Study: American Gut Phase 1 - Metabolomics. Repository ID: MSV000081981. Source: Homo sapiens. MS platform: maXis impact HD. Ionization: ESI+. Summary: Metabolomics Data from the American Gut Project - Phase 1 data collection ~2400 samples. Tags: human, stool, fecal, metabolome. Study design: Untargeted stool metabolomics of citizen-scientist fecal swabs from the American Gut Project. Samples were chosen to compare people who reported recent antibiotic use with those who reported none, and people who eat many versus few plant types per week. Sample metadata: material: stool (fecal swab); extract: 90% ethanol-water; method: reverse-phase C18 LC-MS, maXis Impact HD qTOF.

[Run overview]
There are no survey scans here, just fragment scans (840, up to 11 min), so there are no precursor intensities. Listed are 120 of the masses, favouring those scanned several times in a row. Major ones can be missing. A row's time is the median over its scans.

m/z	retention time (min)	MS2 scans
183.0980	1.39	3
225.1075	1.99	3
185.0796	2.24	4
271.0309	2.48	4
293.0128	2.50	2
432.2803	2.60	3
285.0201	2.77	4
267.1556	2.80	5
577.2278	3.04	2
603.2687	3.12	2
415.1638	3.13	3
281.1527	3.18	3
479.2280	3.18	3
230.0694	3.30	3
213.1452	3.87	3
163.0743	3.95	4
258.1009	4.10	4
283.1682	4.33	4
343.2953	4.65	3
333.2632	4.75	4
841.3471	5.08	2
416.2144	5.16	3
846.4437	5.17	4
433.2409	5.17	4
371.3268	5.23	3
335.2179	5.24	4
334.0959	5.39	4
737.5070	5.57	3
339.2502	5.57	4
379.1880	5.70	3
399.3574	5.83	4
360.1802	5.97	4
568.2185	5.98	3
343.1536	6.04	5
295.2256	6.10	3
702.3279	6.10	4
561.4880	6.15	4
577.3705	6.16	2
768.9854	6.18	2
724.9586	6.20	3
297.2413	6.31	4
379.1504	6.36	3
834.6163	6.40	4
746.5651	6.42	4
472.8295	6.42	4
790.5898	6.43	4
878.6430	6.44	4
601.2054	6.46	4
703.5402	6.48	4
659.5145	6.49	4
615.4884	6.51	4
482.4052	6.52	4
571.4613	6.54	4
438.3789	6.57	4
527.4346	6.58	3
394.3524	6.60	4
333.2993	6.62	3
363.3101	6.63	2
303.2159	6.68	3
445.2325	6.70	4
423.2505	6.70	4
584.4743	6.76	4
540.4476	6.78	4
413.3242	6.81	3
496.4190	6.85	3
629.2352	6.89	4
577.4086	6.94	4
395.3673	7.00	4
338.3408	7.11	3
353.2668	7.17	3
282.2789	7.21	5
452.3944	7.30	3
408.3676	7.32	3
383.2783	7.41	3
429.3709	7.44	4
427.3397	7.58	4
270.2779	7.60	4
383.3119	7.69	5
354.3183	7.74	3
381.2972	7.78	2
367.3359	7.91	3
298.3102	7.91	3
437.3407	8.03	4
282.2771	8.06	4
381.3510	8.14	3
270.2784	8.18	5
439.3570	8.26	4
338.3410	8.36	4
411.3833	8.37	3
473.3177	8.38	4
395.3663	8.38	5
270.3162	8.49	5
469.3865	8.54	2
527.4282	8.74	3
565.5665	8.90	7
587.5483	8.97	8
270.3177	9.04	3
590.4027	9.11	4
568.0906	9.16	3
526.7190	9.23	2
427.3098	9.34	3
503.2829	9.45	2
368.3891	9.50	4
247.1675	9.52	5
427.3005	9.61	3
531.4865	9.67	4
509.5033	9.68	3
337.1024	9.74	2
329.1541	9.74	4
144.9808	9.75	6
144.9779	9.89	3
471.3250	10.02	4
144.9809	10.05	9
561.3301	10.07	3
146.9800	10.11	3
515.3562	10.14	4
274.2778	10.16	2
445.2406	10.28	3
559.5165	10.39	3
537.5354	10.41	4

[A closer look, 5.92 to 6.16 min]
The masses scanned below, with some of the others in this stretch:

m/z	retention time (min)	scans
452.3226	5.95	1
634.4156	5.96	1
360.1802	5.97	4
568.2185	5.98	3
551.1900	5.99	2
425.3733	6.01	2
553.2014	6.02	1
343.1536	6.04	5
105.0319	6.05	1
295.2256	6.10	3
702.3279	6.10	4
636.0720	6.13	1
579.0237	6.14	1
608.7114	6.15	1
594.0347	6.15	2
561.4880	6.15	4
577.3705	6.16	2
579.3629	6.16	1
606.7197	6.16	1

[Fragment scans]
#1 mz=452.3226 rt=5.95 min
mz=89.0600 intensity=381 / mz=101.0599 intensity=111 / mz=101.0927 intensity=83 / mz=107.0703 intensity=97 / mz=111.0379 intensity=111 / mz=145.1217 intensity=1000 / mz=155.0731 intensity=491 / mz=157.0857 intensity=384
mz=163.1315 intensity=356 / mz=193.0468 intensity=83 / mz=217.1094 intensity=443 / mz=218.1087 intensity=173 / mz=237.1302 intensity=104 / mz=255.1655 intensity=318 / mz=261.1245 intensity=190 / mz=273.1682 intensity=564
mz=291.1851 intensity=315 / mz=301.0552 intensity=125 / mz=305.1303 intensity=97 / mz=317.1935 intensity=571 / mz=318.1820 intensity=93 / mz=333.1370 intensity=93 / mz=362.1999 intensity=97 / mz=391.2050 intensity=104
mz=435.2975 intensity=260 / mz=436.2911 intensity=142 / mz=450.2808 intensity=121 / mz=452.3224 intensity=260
Best ion formula, uncertain: C22H46NO8+.

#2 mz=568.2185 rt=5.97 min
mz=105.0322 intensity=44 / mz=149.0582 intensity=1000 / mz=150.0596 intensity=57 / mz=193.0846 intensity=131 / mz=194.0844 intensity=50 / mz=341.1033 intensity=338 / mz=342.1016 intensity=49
Best ion formula, uncertain: C30H34NO10+. Another ion of the same compound would help confirm this.

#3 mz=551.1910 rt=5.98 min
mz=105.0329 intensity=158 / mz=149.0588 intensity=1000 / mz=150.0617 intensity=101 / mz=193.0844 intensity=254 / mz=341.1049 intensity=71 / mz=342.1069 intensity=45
Composition C30H31O10+; not identified further. Another ion of the same compound would help confirm this. (p = 0.97).
Peak assignments:
  m/z 105.0329 C7H5O+
  m/z 149.0588 C9H9O2+
  m/z 193.0844 C11H13O3+

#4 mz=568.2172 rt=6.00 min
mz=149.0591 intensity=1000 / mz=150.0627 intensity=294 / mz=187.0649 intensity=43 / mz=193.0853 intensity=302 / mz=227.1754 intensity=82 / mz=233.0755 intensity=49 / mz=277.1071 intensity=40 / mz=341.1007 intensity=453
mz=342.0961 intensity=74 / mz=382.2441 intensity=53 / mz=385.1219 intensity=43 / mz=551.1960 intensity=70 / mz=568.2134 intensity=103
Ion C30H34NO10+, likely [M+NH4]+ of C30H30O10; structure open. (p = 0.93). Class: Benzene and substituted derivatives.
Peak assignments:
  m/z 149.0591 C9H9O2+
  m/z 193.0853 C11H13O3+
  m/z 277.1071 C15H17O5+
  m/z 341.1007 C19H17O6+
  m/z 342.0961 C18H16NO6+
  m/z 568.2134 C30H34NO10+ (precursor)
Candidates for C30H30O10 [M+NH4]+, with the chance of each:
  O=C(OCCOCCOC(=O)c1ccccc1C(=O)OCCOCCOC(=O)c1ccccc1)c1ccccc1 (in silico) 15%
  O=C(OCCOCCOC(=O)c1ccc(C(=O)OCCOCCOC(=O)c2ccccc2)cc1)c1ccccc1 (in silico) 6%
  something else 79%

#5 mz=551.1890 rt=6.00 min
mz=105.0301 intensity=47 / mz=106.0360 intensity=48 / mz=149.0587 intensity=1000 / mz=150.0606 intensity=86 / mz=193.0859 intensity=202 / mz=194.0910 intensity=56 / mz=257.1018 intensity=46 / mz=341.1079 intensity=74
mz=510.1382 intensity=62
Elutes with scan 4, and together they fit one molecule, C30H30O10, as [M+NH4]+ there and [M+H]+ here. That would make the ion C30H31O10+.
Peak assignments:
  m/z 149.0587 C9H9O2+
  m/z 193.0859 C11H13O3+
  m/z 257.1018 C12H17O6+

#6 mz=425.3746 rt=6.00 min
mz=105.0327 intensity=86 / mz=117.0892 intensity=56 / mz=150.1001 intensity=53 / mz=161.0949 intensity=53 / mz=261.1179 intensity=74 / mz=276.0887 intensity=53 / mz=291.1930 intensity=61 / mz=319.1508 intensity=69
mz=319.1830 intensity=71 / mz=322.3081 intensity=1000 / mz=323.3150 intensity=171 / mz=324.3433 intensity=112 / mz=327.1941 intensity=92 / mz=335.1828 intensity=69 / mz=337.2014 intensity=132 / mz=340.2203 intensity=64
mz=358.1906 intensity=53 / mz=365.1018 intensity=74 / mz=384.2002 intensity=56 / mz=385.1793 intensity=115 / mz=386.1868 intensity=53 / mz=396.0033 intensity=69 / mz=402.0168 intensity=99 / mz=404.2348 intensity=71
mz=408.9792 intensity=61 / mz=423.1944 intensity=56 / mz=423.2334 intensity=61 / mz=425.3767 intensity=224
Best ion formula, uncertain: C25H49N2O3+. (p = 0.63). Class: Carboxylic acids and derivatives.
Peak assignments:
  m/z 105.0327 C7H5O+
  m/z 161.0949 C11H13O+
  m/z 322.3081 C21H40NO+ (loss of C4H9NO2)
  m/z 425.3767 C25H49N2O3+ (precursor)
Candidates, with the chance of each:
  CCCCCCCCC=CCCCCCCCC(=O)NCCC[N+](C)(C)CC(=O)[O-] as [M+H]+ 44%
  CCCCCCCCC=CCCCCCCCC(=O)NCCC[N+](C)(C)CC(=O)O as [M]+ 6%
  something else 50%

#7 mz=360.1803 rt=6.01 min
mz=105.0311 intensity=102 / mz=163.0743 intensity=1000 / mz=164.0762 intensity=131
[M+NH4]+ of C20H22O5; best candidate, uncertain: Di(propylene glycol) dibenzoate, CC(COCC(C)OC(=O)c1ccccc1)OC(=O)c1ccccc1. (p = 0.63). Class: Benzene and substituted derivatives.
Peak assignments:
  m/z 163.0743 C10H11O2+ (loss of C10H15NO3)
Candidates for C20H22O5 [M+NH4]+, with the chance of each:
  Di(propylene glycol) dibenzoate, CC(COCC(C)OC(=O)c1ccccc1)OC(=O)c1ccccc1 63%
  2-(2-benzoyloxypropoxy)propyl benzoate, CC(COC(=O)c1ccccc1)OCC(C)OC(=O)c1ccccc1 14%
  2-(1-benzoyloxypropan-2-yloxy)propyl benzoate, CC(COC(=O)c1ccccc1)OC(C)COC(=O)c1ccccc1 6%
  3-(3-benzoyloxypropoxy)propyl benzoate, O=C(OCCCOCCCOC(=O)c1ccccc1)c1ccccc1 4%
  something else 13%

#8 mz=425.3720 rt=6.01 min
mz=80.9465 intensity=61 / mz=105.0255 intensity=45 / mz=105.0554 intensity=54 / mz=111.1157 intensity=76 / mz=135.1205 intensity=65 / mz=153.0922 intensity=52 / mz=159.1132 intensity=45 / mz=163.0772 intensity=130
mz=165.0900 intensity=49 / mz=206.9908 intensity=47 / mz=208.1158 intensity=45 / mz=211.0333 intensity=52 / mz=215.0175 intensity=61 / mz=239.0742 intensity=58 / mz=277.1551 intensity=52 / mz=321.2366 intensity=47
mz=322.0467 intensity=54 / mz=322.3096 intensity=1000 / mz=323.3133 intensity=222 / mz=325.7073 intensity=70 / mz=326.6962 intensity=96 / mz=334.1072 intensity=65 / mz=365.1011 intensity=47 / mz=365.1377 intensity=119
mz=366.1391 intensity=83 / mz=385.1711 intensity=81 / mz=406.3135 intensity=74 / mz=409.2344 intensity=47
Small ions: 111.1157 C8H15+, 105.0554 C4H9O3+.

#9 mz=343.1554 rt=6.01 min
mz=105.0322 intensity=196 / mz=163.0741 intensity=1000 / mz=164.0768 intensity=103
Elutes with scan 7, and together they fit one molecule, C20H22O5, as [M+NH4]+ there and [M+H]+ here. [M+H]+ of C20H22O5; best candidate, uncertain: Di(propylene glycol) dibenzoate, CC(COCC(C)OC(=O)c1ccccc1)OC(=O)c1ccccc1. (p = 0.61).
Peak assignments:
  m/z 163.0741 C10H11O2+ (loss of C10H12O3)
Candidates for C20H22O5 [M+H]+, with the chance of each:
  Di(propylene glycol) dibenzoate, CC(COCC(C)OC(=O)c1ccccc1)OC(=O)c1ccccc1 61%
  2-(2-benzoyloxypropoxy)propyl benzoate, CC(COC(=O)c1ccccc1)OCC(C)OC(=O)c1ccccc1 11%
  3-(3-benzoyloxypropoxy)propyl benzoate, O=C(OCCCOCCCOC(=O)c1ccccc1)c1ccccc1 10%
  2-(1-benzoyloxypropan-2-yloxy)propyl benzoate, CC(COC(=O)c1ccccc1)OC(C)COC(=O)c1ccccc1 9%
  something else 9%

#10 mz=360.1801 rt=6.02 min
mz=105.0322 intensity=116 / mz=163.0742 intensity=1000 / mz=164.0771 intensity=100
[M+NH4]+ of C20H22O5; best candidate, uncertain: Di(propylene glycol) dibenzoate, CC(COCC(C)OC(=O)c1ccccc1)OC(=O)c1ccccc1. (p = 0.63). Class: Benzene and substituted derivatives.
Peak assignments:
  m/z 163.0742 C10H11O2+ (loss of C10H15NO3)
Candidates for C20H22O5 [M+NH4]+, with the chance of each:
  Di(propylene glycol) dibenzoate, CC(COCC(C)OC(=O)c1ccccc1)OC(=O)c1ccccc1 63%
  2-(2-benzoyloxypropoxy)propyl benzoate, CC(COC(=O)c1ccccc1)OCC(C)OC(=O)c1ccccc1 14%
  2-(1-benzoyloxypropan-2-yloxy)propyl benzoate, CC(COC(=O)c1ccccc1)OC(C)COC(=O)c1ccccc1 6%
  3-(3-benzoyloxypropoxy)propyl benzoate, O=C(OCCCOCCCOC(=O)c1ccccc1)c1ccccc1 4%
  something else 13%

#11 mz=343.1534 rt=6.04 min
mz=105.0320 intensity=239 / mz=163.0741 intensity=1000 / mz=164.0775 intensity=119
Appears at about the same time as scan 7, and together they fit one molecule, C20H22O5, as [M+NH4]+ there and [M+H]+ here. [M+H]+ of C20H22O5; best candidate, uncertain: Di(propylene glycol) dibenzoate, CC(COCC(C)OC(=O)c1ccccc1)OC(=O)c1ccccc1. (p = 0.61). Class: Benzene and substituted derivatives.
Peak assignments:
  m/z 163.0741 C10H11O2+ (loss of C10H12O3)
Candidates for C20H22O5 [M+H]+, with the chance of each:
  Di(propylene glycol) dibenzoate, CC(COCC(C)OC(=O)c1ccccc1)OC(=O)c1ccccc1 61%
  2-(2-benzoyloxypropoxy)propyl benzoate, CC(COC(=O)c1ccccc1)OCC(C)OC(=O)c1ccccc1 11%
  3-(3-benzoyloxypropoxy)propyl benzoate, O=C(OCCCOCCCOC(=O)c1ccccc1)c1ccccc1 10%
  2-(1-benzoyloxypropan-2-yloxy)propyl benzoate, CC(COC(=O)c1ccccc1)OC(C)COC(=O)c1ccccc1 9%
  something else 9%

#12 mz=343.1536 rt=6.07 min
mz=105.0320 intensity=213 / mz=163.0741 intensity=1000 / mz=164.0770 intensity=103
Appears at about the same time as scan 7, and the two masses fit one molecule, C20H22O5, as [M+NH4]+ there and [M+H]+ here. [M+H]+ of C20H22O5; best candidate, uncertain: Di(propylene glycol) dibenzoate, CC(COCC(C)OC(=O)c1ccccc1)OC(=O)c1ccccc1. (p = 0.61). Class: Benzene and substituted derivatives.
Peak assignments:
  m/z 163.0741 C10H11O2+ (loss of C10H12O3)
Candidates for C20H22O5 [M+H]+, with the chance of each:
  Di(propylene glycol) dibenzoate, CC(COCC(C)OC(=O)c1ccccc1)OC(=O)c1ccccc1 61%
  2-(2-benzoyloxypropoxy)propyl benzoate, CC(COC(=O)c1ccccc1)OCC(C)OC(=O)c1ccccc1 11%
  3-(3-benzoyloxypropoxy)propyl benzoate, O=C(OCCCOCCCOC(=O)c1ccccc1)c1ccccc1 10%
  2-(1-benzoyloxypropan-2-yloxy)propyl benzoate, CC(COC(=O)c1ccccc1)OC(C)COC(=O)c1ccccc1 9%
  something else 9%

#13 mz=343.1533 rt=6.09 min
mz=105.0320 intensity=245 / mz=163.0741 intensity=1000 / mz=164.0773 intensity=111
Elutes with scan 7, and together they fit one molecule, C20H22O5, as [M+NH4]+ there and [M+H]+ here. [M+H]+ of C20H22O5; best candidate, uncertain: Di(propylene glycol) dibenzoate, CC(COCC(C)OC(=O)c1ccccc1)OC(=O)c1ccccc1. (p = 0.61).
Peak assignments:
  m/z 163.0741 C10H11O2+ (loss of C10H12O3)
Candidates for C20H22O5 [M+H]+, with the chance of each:
  Di(propylene glycol) dibenzoate, CC(COCC(C)OC(=O)c1ccccc1)OC(=O)c1ccccc1 61%
  2-(2-benzoyloxypropoxy)propyl benzoate, CC(COC(=O)c1ccccc1)OCC(C)OC(=O)c1ccccc1 11%
  3-(3-benzoyloxypropoxy)propyl benzoate, O=C(OCCCOCCCOC(=O)c1ccccc1)c1ccccc1 10%
  2-(1-benzoyloxypropan-2-yloxy)propyl benzoate, CC(COC(=O)c1ccccc1)OC(C)COC(=O)c1ccccc1 9%
  something else 9%

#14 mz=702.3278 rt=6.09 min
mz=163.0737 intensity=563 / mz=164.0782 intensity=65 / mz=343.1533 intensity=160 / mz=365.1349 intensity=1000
Composition C40H48NO10+; not identified further. Another ion of the same compound would help confirm this.

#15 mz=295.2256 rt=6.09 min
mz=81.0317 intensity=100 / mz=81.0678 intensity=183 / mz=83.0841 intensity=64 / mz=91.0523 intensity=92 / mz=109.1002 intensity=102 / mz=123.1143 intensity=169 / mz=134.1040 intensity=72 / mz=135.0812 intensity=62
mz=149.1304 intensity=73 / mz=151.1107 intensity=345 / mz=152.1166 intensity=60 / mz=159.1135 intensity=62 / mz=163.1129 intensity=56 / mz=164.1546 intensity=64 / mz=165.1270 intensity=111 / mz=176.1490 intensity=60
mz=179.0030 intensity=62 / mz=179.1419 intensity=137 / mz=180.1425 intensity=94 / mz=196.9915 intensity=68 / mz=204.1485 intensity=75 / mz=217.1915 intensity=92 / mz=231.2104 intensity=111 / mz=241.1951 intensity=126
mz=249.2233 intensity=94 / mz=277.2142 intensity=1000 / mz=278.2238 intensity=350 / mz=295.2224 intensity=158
Composition C18H31O3+; not identified further. (p = 0.99).
Peak assignments:
  m/z 109.1002 C8H13+ (loss of C10H18O3)
  m/z 151.1107 C10H15O+ (loss of C8H16O2)
  m/z 165.1270 C11H17O+ (loss of C7H14O2)
  m/z 179.1419 C12H19O+ (loss of C6H12O2)
  m/z 231.2104 C17H27+ (loss of CH2O2 + H2O)
  m/z 241.1951 C18H25+ (loss of 3 H2O)
  m/z 277.2142 C18H29O2+ (loss of H2O)
  m/z 278.2238 C18H30O2+•

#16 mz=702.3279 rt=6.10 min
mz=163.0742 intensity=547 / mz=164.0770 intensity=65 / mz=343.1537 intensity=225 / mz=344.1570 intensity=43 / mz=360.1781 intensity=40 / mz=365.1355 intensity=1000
[2M+NH4]+ of C20H22O5; best candidate, uncertain: Di(propylene glycol) dibenzoate, CC(COCC(C)OC(=O)c1ccccc1)OC(=O)c1ccccc1. (p = 0.56). Class: Benzene and substituted derivatives. Another ion of the same compound would help confirm this.
Peak assignments:
  m/z 163.0742 C10H11O2+
  m/z 343.1537 C20H23O5+
  m/z 360.1781 C20H26NO5+
  m/z 365.1355 C22H21O5+

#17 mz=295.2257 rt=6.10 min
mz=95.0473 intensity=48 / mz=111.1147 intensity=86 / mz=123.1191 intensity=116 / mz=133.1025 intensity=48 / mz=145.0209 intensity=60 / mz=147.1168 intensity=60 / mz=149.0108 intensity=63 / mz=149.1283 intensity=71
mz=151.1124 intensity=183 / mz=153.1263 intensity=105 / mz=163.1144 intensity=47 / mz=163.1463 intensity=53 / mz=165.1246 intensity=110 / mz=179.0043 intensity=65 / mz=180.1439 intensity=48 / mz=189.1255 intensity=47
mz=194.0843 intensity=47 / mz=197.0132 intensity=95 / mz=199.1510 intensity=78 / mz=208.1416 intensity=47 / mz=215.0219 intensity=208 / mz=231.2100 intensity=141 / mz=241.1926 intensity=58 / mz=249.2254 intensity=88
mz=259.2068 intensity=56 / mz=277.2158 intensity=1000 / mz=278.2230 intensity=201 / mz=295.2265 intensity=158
Ion C18H31O3+, likely [M+H]+ of C18H30O3; structure open. (p = 0.77).
Peak assignments:
  m/z 147.1168 C11H15+ (loss of C7H16O3)
  m/z 151.1124 C10H15O+ (loss of C8H16O2)
  m/z 153.1263 C10H17O+ (loss of C8H14O2)
  m/z 231.2100 C17H27+ (loss of CH2O2 + H2O)
  m/z 259.2068 C18H27O+ (loss of 2 H2O)
  m/z 277.2158 C18H29O2+ (loss of H2O)
  m/z 278.2230 C18H30O2+•
  m/z 295.2265 C18H31O3+ (precursor)

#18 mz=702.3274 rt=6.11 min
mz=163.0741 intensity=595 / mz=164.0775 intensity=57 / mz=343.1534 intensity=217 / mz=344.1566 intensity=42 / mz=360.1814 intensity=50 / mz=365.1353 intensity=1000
Composition C40H48NO10+; not identified further. Another ion of the same compound would help confirm this.

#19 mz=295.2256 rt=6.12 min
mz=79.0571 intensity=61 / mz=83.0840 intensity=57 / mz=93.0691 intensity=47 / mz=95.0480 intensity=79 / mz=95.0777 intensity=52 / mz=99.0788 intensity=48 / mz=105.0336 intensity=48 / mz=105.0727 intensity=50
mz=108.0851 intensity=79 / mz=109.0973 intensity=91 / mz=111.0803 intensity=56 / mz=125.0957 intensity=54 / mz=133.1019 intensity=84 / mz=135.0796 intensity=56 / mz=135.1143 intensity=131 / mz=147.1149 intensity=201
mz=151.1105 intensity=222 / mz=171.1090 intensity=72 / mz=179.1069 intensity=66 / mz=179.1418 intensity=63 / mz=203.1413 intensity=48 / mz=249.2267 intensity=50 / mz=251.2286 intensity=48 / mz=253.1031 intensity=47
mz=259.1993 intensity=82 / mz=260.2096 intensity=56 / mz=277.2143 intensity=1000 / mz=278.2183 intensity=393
Composition C18H31O3+; not identified further. (p = 0.99).
Peak assignments:
  m/z 93.0691 C7H9+
  m/z 95.0480 C6H7O+
  m/z 105.0336 C7H5O+
  m/z 111.0803 C7H11O+ (loss of C11H20O2)
  m/z 125.0957 C8H13O+ (loss of C10H18O2)
  m/z 133.1019 C10H13+ (loss of C8H18O3)
  m/z 135.0796 C9H11O+ (loss of C9H20O2)
  m/z 151.1105 C10H15O+ (loss of C8H16O2)
  m/z 179.1069 C11H15O2+ (loss of C7H16O)
  m/z 179.1418 C12H19O+ (loss of C6H12O2)
  m/z 277.2143 C18H29O2+ (loss of H2O)

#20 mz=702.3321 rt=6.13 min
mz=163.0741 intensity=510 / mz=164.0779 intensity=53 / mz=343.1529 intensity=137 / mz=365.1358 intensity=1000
Tentatively Di(propylene glycol) dibenzoate, CC(COCC(C)OC(=O)c1ccccc1)OC(=O)c1ccccc1 or a related isomer (C20H22O5, [2M+NH4]+). Another ion of the same compound would help confirm this. (p = 0.61).
Peak assignments:
  m/z 163.0741 C10H11O2+
  m/z 343.1529 C20H23O5+
  m/z 365.1358 C22H21O5+

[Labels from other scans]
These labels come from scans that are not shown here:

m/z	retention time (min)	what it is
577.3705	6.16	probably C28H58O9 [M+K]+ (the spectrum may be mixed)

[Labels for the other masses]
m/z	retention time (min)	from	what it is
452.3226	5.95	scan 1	tentatively C22H46NO8+
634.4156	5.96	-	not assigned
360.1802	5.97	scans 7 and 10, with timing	probably [M+NH4]+ of the molecule that gives 343.1536 (tentatively Di(propylene glycol) dibenzoate), usually a lab contaminant
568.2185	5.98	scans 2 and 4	probably C30H30O10 [M+NH4]+
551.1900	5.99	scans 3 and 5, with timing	probably [M+H]+ of the molecule that gives 568.2185 (C30H30O10)
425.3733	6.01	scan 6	tentatively C25H49N2O3+
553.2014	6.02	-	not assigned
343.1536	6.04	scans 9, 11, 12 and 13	tentatively Di(propylene glycol) dibenzoate, C20H22O5 [M+H]+, usually a lab contaminant
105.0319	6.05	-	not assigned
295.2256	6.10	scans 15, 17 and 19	probably C18H30O3 [M+H]+
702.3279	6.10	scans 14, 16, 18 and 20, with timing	probably [2M+NH4]+ of the molecule that gives 343.1536 (tentatively Di(propylene glycol) dibenzoate), usually a lab contaminant
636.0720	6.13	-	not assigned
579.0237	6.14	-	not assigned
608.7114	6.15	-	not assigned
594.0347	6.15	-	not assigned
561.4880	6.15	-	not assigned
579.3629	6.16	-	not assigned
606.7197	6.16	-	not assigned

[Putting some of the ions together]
- At 5.98 min, 2 masses probably come from one molecule, C30H30O10: 568.2185 [M+NH4]+ and 551.1900 [M+H]+.
- At 6.04 min, 3 masses probably come from one molecule, tentatively Di(propylene glycol) dibenzoate (C20H22O5), usually a lab contaminant: 343.1536 [M+H]+, 360.1802 [M+NH4]+ and 702.3279 [2M+NH4]+.